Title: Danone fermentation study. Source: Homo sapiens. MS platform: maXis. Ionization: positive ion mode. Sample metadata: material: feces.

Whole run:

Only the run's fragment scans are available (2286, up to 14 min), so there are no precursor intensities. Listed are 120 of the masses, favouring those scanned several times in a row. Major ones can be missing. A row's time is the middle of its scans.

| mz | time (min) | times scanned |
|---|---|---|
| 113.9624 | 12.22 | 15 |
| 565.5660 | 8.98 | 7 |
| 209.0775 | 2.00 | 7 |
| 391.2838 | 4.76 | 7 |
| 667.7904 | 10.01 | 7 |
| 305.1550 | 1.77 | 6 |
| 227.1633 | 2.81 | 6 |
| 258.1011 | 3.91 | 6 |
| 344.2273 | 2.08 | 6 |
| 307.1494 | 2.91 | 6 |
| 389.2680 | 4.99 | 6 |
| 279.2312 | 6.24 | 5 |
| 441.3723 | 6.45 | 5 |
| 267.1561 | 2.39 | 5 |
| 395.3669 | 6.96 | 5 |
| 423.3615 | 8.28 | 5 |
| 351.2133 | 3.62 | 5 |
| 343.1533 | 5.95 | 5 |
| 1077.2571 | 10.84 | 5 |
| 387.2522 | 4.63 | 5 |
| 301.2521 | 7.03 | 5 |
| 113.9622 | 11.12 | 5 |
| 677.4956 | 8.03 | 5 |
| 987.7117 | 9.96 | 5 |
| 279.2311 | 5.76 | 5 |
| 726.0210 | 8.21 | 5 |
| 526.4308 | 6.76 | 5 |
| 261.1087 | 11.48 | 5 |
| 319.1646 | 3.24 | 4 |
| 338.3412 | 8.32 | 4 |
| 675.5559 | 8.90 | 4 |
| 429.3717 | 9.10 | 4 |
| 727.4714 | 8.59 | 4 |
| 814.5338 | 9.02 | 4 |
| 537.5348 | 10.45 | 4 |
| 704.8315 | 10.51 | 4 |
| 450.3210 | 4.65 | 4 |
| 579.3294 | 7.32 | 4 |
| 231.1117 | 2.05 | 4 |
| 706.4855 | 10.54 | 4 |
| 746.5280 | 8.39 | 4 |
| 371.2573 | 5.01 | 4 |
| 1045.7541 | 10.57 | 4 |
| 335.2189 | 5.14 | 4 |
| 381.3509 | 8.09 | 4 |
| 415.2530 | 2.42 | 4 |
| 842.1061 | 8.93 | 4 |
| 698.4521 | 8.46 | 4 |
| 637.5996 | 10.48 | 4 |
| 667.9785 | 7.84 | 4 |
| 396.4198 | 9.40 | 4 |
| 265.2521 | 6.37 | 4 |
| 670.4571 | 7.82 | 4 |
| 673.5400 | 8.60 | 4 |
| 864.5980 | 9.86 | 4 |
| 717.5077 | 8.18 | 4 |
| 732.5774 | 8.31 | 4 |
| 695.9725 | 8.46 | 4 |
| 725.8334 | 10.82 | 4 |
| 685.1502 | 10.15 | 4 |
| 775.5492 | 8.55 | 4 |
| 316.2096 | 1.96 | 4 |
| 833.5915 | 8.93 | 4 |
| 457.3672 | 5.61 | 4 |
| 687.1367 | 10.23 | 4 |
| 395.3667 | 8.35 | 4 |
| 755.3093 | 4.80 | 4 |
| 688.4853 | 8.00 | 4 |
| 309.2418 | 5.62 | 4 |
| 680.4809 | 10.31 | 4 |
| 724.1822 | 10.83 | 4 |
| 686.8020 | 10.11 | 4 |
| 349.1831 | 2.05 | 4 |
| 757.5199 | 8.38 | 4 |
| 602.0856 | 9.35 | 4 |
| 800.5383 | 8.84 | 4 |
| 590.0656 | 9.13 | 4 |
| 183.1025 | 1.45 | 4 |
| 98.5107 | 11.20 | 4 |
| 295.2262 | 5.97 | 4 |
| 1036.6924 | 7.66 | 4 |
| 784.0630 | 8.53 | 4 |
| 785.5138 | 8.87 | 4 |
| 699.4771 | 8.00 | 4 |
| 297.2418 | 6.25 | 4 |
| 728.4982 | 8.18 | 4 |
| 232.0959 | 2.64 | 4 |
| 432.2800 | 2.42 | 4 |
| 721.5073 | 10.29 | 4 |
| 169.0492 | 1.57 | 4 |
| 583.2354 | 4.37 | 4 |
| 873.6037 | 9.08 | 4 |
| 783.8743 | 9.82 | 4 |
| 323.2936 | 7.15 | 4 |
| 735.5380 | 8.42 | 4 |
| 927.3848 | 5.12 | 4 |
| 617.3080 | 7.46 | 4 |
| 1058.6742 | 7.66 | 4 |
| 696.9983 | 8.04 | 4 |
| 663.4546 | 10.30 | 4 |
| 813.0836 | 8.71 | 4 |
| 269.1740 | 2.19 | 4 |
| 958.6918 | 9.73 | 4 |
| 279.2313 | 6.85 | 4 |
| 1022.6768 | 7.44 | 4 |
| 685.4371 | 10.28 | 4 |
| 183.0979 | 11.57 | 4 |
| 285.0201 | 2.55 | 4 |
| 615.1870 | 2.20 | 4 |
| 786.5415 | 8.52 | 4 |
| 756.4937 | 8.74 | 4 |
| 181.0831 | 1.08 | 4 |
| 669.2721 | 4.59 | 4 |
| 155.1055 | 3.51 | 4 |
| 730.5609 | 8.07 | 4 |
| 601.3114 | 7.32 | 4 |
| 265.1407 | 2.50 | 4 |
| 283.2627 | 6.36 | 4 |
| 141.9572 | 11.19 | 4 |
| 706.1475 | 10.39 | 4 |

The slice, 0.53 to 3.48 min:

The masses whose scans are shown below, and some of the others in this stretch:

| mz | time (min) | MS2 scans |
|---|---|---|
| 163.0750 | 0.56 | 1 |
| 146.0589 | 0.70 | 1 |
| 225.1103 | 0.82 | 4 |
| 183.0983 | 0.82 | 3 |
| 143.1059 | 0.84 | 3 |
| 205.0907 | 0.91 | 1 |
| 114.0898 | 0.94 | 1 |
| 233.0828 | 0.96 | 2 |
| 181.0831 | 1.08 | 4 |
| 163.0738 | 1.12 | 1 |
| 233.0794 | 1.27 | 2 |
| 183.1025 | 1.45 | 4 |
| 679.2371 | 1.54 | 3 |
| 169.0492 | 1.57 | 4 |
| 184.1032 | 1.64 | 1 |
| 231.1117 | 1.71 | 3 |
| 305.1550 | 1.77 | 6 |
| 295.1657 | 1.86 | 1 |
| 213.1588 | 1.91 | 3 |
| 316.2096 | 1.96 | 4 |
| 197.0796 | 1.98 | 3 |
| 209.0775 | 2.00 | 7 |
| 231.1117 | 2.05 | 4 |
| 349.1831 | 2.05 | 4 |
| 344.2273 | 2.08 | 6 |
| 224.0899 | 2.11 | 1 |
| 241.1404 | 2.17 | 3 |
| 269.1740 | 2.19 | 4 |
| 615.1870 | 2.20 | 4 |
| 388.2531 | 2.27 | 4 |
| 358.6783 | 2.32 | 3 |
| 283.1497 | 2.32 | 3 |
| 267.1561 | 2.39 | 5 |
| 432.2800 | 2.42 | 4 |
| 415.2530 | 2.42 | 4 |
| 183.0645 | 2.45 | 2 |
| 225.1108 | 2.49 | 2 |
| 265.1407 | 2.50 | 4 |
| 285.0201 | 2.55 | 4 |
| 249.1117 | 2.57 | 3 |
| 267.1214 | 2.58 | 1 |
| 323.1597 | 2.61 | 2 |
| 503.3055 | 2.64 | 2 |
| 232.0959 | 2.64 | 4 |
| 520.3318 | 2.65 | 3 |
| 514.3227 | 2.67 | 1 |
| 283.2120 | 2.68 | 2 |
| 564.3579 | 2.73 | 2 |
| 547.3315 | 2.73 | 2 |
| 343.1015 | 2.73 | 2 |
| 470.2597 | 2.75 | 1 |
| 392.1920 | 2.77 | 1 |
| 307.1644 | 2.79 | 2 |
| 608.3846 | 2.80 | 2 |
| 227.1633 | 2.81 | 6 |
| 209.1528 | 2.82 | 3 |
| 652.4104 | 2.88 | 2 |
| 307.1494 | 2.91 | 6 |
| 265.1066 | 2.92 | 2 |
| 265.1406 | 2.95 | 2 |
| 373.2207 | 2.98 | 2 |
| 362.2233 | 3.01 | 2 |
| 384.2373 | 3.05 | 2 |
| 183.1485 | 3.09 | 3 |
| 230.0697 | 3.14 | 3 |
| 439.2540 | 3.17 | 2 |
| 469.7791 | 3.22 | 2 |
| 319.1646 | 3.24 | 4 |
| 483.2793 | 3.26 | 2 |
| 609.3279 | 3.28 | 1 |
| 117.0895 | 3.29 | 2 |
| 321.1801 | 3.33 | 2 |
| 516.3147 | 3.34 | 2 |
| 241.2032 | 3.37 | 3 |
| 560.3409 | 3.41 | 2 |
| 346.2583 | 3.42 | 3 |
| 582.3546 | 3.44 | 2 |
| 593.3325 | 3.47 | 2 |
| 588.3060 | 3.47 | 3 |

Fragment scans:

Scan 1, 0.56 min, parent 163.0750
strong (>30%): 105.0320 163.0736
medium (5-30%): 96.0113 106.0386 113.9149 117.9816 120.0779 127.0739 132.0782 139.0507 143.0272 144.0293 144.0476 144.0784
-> Likely formula C10H10O2 ([M+H]+, ion C10H11O2+).

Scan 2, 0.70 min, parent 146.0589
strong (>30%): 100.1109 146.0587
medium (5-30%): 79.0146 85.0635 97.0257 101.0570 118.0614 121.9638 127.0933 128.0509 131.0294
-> Best ion formula, uncertain: C9H8NO+. A better scan would help confirm this.

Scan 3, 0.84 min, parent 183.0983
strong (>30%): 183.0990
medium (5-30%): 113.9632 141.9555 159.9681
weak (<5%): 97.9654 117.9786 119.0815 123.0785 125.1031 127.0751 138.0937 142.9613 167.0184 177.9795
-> Likely inorganic or metal-containing ion.

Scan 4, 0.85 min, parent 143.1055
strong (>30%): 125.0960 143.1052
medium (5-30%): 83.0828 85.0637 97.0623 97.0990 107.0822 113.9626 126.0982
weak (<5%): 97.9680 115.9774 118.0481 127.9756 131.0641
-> Composition C8H15O2+; not identified further. A better scan would help confirm this.

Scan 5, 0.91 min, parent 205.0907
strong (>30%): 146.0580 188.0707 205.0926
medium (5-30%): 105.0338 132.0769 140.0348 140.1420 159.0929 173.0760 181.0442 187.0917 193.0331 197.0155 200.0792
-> Not annotated.

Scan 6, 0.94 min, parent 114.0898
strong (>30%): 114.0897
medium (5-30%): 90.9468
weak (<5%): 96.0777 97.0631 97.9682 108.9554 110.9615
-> Precursor loses NH3 to 97.0631, H2O to 96.0777.

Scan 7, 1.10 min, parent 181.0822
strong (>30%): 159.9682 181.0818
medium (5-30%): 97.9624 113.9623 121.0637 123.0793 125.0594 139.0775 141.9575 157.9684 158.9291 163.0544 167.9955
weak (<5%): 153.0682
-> Likely inorganic or metal-containing ion. A better scan would help confirm this.

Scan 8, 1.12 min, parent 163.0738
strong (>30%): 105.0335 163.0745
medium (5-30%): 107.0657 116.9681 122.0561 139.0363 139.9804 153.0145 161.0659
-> Best ion formula, uncertain: C10H11O2+. A better scan would help confirm this.
Peak assignments:
163.0745: C10H11O2+ precursor
105.0335: C7H5O+ (loss of C3H6O)
Ranked candidates for C10H10O2 [M+H]+:
Allyl benzoate, C=CCOC(=O)c1ccccc1, p=0.35
Benzoylacetone, CC(=O)CC(=O)c1ccccc1, p=0.12
none of these, p=0.53

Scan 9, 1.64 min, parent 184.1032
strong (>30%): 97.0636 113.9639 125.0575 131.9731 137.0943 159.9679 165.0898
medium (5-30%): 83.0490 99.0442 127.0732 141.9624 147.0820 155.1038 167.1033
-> Best ion formula, uncertain: C10H15O3+. The selected precursor is its M+1 isotope peak.

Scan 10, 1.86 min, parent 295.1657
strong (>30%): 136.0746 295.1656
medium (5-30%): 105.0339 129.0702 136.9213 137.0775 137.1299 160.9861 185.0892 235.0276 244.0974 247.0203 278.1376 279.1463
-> Likely formula C15H22N2O4 ([M+H]+, ion C15H23N2O4+). Likely class: Carboxylic acids and derivatives.
Peak assignments:
295.1656: C15H23N2O4+ precursor
278.1376: C15H20NO4+ (loss of NH3)
136.0746: C8H10NO+
129.0702: C10H9+
105.0339: C7H5O+

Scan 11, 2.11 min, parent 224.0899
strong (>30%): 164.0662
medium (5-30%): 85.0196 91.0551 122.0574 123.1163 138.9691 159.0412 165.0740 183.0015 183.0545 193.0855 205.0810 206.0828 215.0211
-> Composition C11H14NO4+; not identified further. A better scan would help confirm this. Some main peaks are unassigned, so the spectrum may be mixed.

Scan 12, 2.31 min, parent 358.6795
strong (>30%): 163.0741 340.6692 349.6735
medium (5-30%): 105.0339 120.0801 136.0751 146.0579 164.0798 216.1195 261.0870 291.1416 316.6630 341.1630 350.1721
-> Precursor loses H2O to 340.6692. Fragments with one fitting formula: 120.0801 C8H10N+.

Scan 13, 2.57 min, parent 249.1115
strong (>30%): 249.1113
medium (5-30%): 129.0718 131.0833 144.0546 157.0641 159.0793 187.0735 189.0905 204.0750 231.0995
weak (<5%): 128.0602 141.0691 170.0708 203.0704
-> Composition C14H17O4+; not identified further.
Peak assignments:
249.1113: C14H17O4+ precursor
231.0995: C14H15O3+ (loss of H2O)
203.0704: C12H11O3+ (loss of C2H6O)
189.0905: C12H13O2+ (loss of C2H4O2)
187.0735: C12H11O2+ (loss of C2H6O2)
170.0708: C12H10O+•
159.0793: C11H11O+ (loss of C3H6O3)
157.0641: C11H9O+ (loss of C3H8O3)
141.0691: C11H9+
128.0602: C10H8+•

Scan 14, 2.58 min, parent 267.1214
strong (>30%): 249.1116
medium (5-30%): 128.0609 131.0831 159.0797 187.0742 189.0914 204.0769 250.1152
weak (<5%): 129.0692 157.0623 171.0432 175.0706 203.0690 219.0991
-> Likely formula C14H18O5 ([M+H]+, ion C14H19O5+).
Peak assignments:
249.1116: C14H17O4+ (loss of H2O)
219.0991: C13H15O3+ (loss of CH4O2)
203.0690: C12H11O3+
187.0742: C12H11O2+
159.0797: C11H11O+

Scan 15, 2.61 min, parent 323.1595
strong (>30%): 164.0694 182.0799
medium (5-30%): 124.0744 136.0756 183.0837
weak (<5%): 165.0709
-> Best ion formula, uncertain: C16H23N2O5+.
Peak assignments:
182.0799: C9H12NO3+
164.0694: C9H10NO2+
136.0756: C8H10NO+
124.0744: C7H10NO+

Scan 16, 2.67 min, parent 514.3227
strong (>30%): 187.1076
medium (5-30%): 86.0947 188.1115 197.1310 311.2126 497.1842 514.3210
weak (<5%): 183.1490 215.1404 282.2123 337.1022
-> Likely formula C24H43N5O7 ([M+H]+, ion C24H44N5O7+).
Peak assignments:
514.3210: C24H44N5O7+ precursor
282.2123: C10H28N5O4+
197.1310: C15H17+
187.1076: C8H15N2O3+

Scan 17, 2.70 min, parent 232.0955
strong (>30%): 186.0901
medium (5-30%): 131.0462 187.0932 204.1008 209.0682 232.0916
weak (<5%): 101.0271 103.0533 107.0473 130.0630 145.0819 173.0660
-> Best ion formula, uncertain: C13H14NO3+.
Peak assignments:
204.1008: C12H14NO2+ (loss of CO)
186.0901: C12H12NO+ (loss of CH2O2)
103.0533: C8H7+

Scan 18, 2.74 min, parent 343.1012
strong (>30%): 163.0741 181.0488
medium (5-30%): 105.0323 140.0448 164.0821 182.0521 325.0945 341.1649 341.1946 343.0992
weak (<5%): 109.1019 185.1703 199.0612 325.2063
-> Composition C15H19O9+; not identified further.
Peak assignments:
343.0992: C15H19O9+ precursor
181.0488: C9H9O4+
163.0741: C10H11O2+
105.0323: C7H5O+

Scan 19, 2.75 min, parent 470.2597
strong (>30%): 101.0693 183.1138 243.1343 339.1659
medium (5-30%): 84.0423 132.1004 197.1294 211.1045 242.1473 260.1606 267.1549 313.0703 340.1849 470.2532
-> Fragments with one fitting formula: 101.0693 C4H9N2O+.

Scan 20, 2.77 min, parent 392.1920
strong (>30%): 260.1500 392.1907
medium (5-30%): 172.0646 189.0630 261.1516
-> Likely formula C18H25N5O5 ([M+H]+, ion C18H26N5O5+).
Peak assignments:
392.1907: C18H26N5O5+ precursor
260.1500: C13H18N5O+
Ranked candidates for C18H25N5O5 [M+H]+:
CCCCCC(O)c1cnc2c3ncn(C4OC(CO)C(O)C4O)c3ncn12 (in silico), p=0.19
CCCCCC(O)C#Cc1nc(N)c2ncn(C3OC(CO)C(O)C3O)c2n1, p=0.12
none of these, p=0.69

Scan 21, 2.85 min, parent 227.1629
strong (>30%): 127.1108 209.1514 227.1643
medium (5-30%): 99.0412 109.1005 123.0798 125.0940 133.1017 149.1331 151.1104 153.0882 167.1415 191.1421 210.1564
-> Likely formula C13H22O3 ([M+H]+, ion C13H23O3+).
Peak assignments:
227.1643: C13H23O3+ precursor
209.1514: C13H21O2+ (loss of H2O)
191.1421: C13H19O+ (loss of 2 H2O)
167.1415: C11H19O+ (loss of C2H4O2)
151.1104: C10H15O+ (loss of C3H8O2)
127.1108: C8H15O+
123.0798: C8H11O+
109.1005: C8H13+

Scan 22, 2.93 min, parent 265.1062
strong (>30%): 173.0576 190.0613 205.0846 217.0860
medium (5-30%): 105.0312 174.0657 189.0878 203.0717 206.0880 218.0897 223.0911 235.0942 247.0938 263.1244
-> Composition C14H17O5+; not identified further.
Peak assignments:
247.0938: C14H15O4+ (loss of H2O)
235.0942: C13H15O4+ (loss of CH2O)
217.0860: C13H13O3+ (loss of CH4O2)
205.0846: C12H13O3+ (loss of C2H4O2)
190.0613: C11H10O3+•
174.0657: C11H10O2+•
173.0576: C11H9O2+ (loss of C3H8O3)
Ranked candidates for C14H16O5 [M+H]+:
COC(=O)C=CC=Cc1cc(OC)c(O)c(OC)c1, p=0.13
none of these, p=0.87

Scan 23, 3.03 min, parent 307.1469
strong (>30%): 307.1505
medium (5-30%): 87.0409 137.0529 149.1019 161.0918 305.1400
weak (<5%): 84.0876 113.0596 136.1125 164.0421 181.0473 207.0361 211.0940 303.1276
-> Fragments with one fitting formula: 113.0596 C6H9O2+.

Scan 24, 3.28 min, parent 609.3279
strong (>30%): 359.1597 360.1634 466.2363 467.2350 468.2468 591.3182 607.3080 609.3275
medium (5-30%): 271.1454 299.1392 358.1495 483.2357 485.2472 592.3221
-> Likely formula C33H44N4O7 ([M+H]+, ion C33H45N4O7+). Likely class: Tetrapyrroles and derivatives.
Peak assignments:
609.3275: C33H45N4O7+ precursor
591.3182: C33H43N4O6+ (loss of H2O)
485.2472: C28H37O7+
483.2357: C28H35O7+
468.2468: C26H34N3O5+
466.2363: C31H32NO3+
358.1495: C19H22N2O5+•
271.1454: C21H19+

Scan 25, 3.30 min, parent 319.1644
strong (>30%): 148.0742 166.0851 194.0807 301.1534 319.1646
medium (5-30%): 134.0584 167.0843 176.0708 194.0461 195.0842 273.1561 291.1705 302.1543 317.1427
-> Likely formula C17H22N2O4 ([M+H]+, ion C17H23N2O4+).
Peak assignments:
319.1646: C17H23N2O4+ precursor
301.1534: C17H21N2O3+ (loss of H2O)
291.1705: C16H23N2O3+ (loss of CO)
273.1561: C16H21N2O2+ (loss of CH2O2)
194.0807: C10H12NO3+
167.0843: C13H11+
166.0851: C9H12NO2+
148.0742: C9H10NO+
134.0584: C8H8NO+

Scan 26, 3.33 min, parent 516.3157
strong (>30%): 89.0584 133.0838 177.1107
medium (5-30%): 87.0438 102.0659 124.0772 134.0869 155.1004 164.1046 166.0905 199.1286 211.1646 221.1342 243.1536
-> Best ion formula, uncertain: C26H46NO9+. A better scan would help confirm this.

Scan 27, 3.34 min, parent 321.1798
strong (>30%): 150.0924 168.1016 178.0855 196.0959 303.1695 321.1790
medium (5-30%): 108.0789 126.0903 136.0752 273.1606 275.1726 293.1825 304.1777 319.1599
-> Likely formula C17H24N2O4 ([M+H]+, ion C17H25N2O4+).
Peak assignments:
321.1790: C17H25N2O4+ precursor
304.1777: C17H24N2O3+•
303.1695: C17H23N2O3+ (loss of H2O)
293.1825: C16H25N2O3+ (loss of CO)
275.1726: C16H23N2O2+ (loss of CH2O2)
196.0959: C10H14NO3+
178.0855: C10H12NO2+
168.1016: C9H14NO2+
136.0752: C8H10NO+
126.0903: C7H12NO+

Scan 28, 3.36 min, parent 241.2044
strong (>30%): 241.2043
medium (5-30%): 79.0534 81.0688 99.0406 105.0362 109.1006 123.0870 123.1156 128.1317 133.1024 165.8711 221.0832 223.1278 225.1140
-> Unknown.

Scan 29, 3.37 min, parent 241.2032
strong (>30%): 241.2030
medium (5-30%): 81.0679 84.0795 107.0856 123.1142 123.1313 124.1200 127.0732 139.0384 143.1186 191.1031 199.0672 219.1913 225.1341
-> No confident match or formula.

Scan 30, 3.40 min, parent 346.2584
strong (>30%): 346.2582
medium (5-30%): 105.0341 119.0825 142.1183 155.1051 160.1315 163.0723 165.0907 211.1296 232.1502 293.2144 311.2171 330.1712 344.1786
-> Best ion formula, uncertain: C18H36NO5+.

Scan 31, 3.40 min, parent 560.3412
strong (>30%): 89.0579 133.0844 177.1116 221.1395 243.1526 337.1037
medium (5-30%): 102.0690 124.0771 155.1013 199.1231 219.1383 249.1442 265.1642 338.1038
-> Best ion formula, uncertain: C28H50NO10+. A better scan would help confirm this.

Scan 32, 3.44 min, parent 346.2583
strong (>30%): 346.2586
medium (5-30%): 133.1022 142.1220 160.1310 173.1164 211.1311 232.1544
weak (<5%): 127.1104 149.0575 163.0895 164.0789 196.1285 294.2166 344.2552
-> Best ion formula, uncertain: C18H36NO5+. A better scan would help confirm this.

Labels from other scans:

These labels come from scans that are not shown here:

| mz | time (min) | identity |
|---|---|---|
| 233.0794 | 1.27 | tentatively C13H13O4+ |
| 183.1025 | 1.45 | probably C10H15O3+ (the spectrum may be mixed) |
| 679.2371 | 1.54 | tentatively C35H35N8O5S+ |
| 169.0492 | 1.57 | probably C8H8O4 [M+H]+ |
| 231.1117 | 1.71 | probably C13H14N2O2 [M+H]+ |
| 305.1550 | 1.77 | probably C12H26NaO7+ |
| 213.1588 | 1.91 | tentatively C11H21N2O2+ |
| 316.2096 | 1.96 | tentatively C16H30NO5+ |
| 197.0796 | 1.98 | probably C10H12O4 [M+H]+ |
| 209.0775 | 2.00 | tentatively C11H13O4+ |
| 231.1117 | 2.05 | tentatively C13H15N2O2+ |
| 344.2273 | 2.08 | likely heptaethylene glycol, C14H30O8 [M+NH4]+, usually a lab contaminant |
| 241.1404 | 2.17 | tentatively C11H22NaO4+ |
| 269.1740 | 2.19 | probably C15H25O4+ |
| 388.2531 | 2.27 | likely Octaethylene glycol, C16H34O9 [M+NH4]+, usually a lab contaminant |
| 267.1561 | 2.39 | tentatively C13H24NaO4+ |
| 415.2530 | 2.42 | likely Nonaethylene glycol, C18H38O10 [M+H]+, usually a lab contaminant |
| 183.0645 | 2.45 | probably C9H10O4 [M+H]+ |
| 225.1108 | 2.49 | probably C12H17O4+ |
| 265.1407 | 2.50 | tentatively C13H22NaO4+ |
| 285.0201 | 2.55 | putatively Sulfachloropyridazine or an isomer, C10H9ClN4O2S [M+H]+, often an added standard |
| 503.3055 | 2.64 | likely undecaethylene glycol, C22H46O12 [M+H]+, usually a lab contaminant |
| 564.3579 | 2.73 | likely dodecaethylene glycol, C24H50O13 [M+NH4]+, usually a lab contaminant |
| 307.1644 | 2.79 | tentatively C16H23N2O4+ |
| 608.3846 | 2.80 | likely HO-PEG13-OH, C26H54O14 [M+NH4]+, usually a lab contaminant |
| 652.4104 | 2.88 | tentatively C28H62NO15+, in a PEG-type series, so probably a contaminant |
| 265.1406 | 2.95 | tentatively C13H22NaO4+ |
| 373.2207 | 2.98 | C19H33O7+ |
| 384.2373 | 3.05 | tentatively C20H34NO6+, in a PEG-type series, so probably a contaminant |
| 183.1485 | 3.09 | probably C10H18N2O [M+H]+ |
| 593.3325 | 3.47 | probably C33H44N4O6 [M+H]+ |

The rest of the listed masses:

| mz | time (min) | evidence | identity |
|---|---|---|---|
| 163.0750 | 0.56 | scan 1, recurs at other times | probably C10H10O2 [M+H]+ (perhaps background, or a peak's tail) |
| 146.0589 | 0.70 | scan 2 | tentatively C9H8NO+ |
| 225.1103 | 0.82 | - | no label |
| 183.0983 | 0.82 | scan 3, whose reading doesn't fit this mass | no label |
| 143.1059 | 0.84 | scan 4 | probably C8H15O2+ |
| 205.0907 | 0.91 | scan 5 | no label |
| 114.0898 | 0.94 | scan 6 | no label |
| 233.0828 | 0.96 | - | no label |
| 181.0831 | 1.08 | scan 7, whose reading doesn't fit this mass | no label |
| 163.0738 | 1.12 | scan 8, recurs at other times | tentatively C10H11O2+ (perhaps background, or a peak's tail) |
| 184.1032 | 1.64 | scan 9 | perhaps an isotope peak of C10H15O3+ |
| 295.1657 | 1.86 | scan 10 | probably C15H22N2O4 [M+H]+ |
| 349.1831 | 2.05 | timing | probably [M+Na]+ of the molecule that gives 344.2273 (likely heptaethylene glycol), usually a lab contaminant |
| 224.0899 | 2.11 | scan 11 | probably C11H14NO4+ (the spectrum may be mixed) |
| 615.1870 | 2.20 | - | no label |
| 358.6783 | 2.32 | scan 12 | no label |
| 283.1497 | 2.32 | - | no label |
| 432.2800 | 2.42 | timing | probably [M+NH4]+ of the molecule that gives 415.2530 (likely Nonaethylene glycol), usually a lab contaminant |
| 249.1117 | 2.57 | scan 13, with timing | probably [M+H-H2O]+ of the molecule that gives 267.1214 (C14H18O5) |
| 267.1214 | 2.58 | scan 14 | probably C14H18O5 [M+H]+ |
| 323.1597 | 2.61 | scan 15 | tentatively C16H23N2O5+ |
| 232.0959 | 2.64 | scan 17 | tentatively C13H14NO3+ |
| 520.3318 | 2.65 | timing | probably [M+NH4]+ of the molecule that gives 503.3055 (likely undecaethylene glycol), usually a lab contaminant |
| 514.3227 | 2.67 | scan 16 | probably C24H43N5O7 [M+H]+ |
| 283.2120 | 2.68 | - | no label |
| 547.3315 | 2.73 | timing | probably [M+H]+ of the molecule that gives 564.3579 (likely dodecaethylene glycol), usually a lab contaminant |
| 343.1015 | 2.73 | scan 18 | C15H19O9+ |
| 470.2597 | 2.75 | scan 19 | no label |
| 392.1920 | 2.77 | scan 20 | probably C18H25N5O5 [M+H]+ |
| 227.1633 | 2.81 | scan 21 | probably C13H22O3 [M+H]+ |
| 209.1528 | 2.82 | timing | probably [M+H-H2O]+ of the molecule that gives 227.1633 (C13H22O3) |
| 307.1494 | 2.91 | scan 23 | no label |
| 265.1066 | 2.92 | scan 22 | C14H17O5+ |
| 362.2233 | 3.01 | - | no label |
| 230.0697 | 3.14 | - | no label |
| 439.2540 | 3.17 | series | probably an ethoxylated polymer, in a series 44.026 Da apart in neutral mass |
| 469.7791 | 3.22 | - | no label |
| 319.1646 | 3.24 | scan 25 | probably C17H22N2O4 [M+H]+ |
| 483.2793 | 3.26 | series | probably an ethoxylated polymer, in a series 44.026 Da apart in neutral mass |
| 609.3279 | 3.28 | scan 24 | probably C33H44N4O7 [M+H]+ |
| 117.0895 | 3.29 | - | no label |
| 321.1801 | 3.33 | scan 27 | probably C17H24N2O4 [M+H]+ |
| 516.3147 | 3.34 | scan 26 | tentatively C26H46NO9+, in a PEG-type series, so probably a contaminant |
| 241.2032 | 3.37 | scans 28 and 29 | no label |
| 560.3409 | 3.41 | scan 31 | tentatively C28H50NO10+, in a PEG-type series, so probably a contaminant |
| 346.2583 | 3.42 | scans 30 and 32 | tentatively C18H36NO5+ |
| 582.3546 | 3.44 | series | probably an ethoxylated polymer, in a series 44.026 Da apart in neutral mass |
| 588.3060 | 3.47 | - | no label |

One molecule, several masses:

- At 2.08 min, 2 masses probably come from one molecule, likely heptaethylene glycol (C14H30O8), usually a lab contaminant: 344.2273 [M+NH4]+ and 349.1831 [M+Na]+.
- At 2.42 min, 2 masses probably come from one molecule, likely Nonaethylene glycol (C18H38O10), usually a lab contaminant: 415.2530 [M+H]+ and 432.2800 [M+NH4]+.
- At 2.58 min, 2 masses probably come from one molecule, C14H18O5: 267.1214 [M+H]+ and 249.1117 [M+H-H2O]+.
- At 2.64 min, 2 masses probably come from one molecule, likely undecaethylene glycol (C22H46O12), usually a lab contaminant: 503.3055 [M+H]+ and 520.3318 [M+NH4]+.
- At 2.73 min, 2 masses probably come from one molecule, likely dodecaethylene glycol (C24H50O13), usually a lab contaminant: 564.3579 [M+NH4]+ and 547.3315 [M+H]+.
- At 2.81 min, 2 masses probably come from one molecule, C13H22O3: 227.1633 [M+H]+ and 209.1528 [M+H-H2O]+.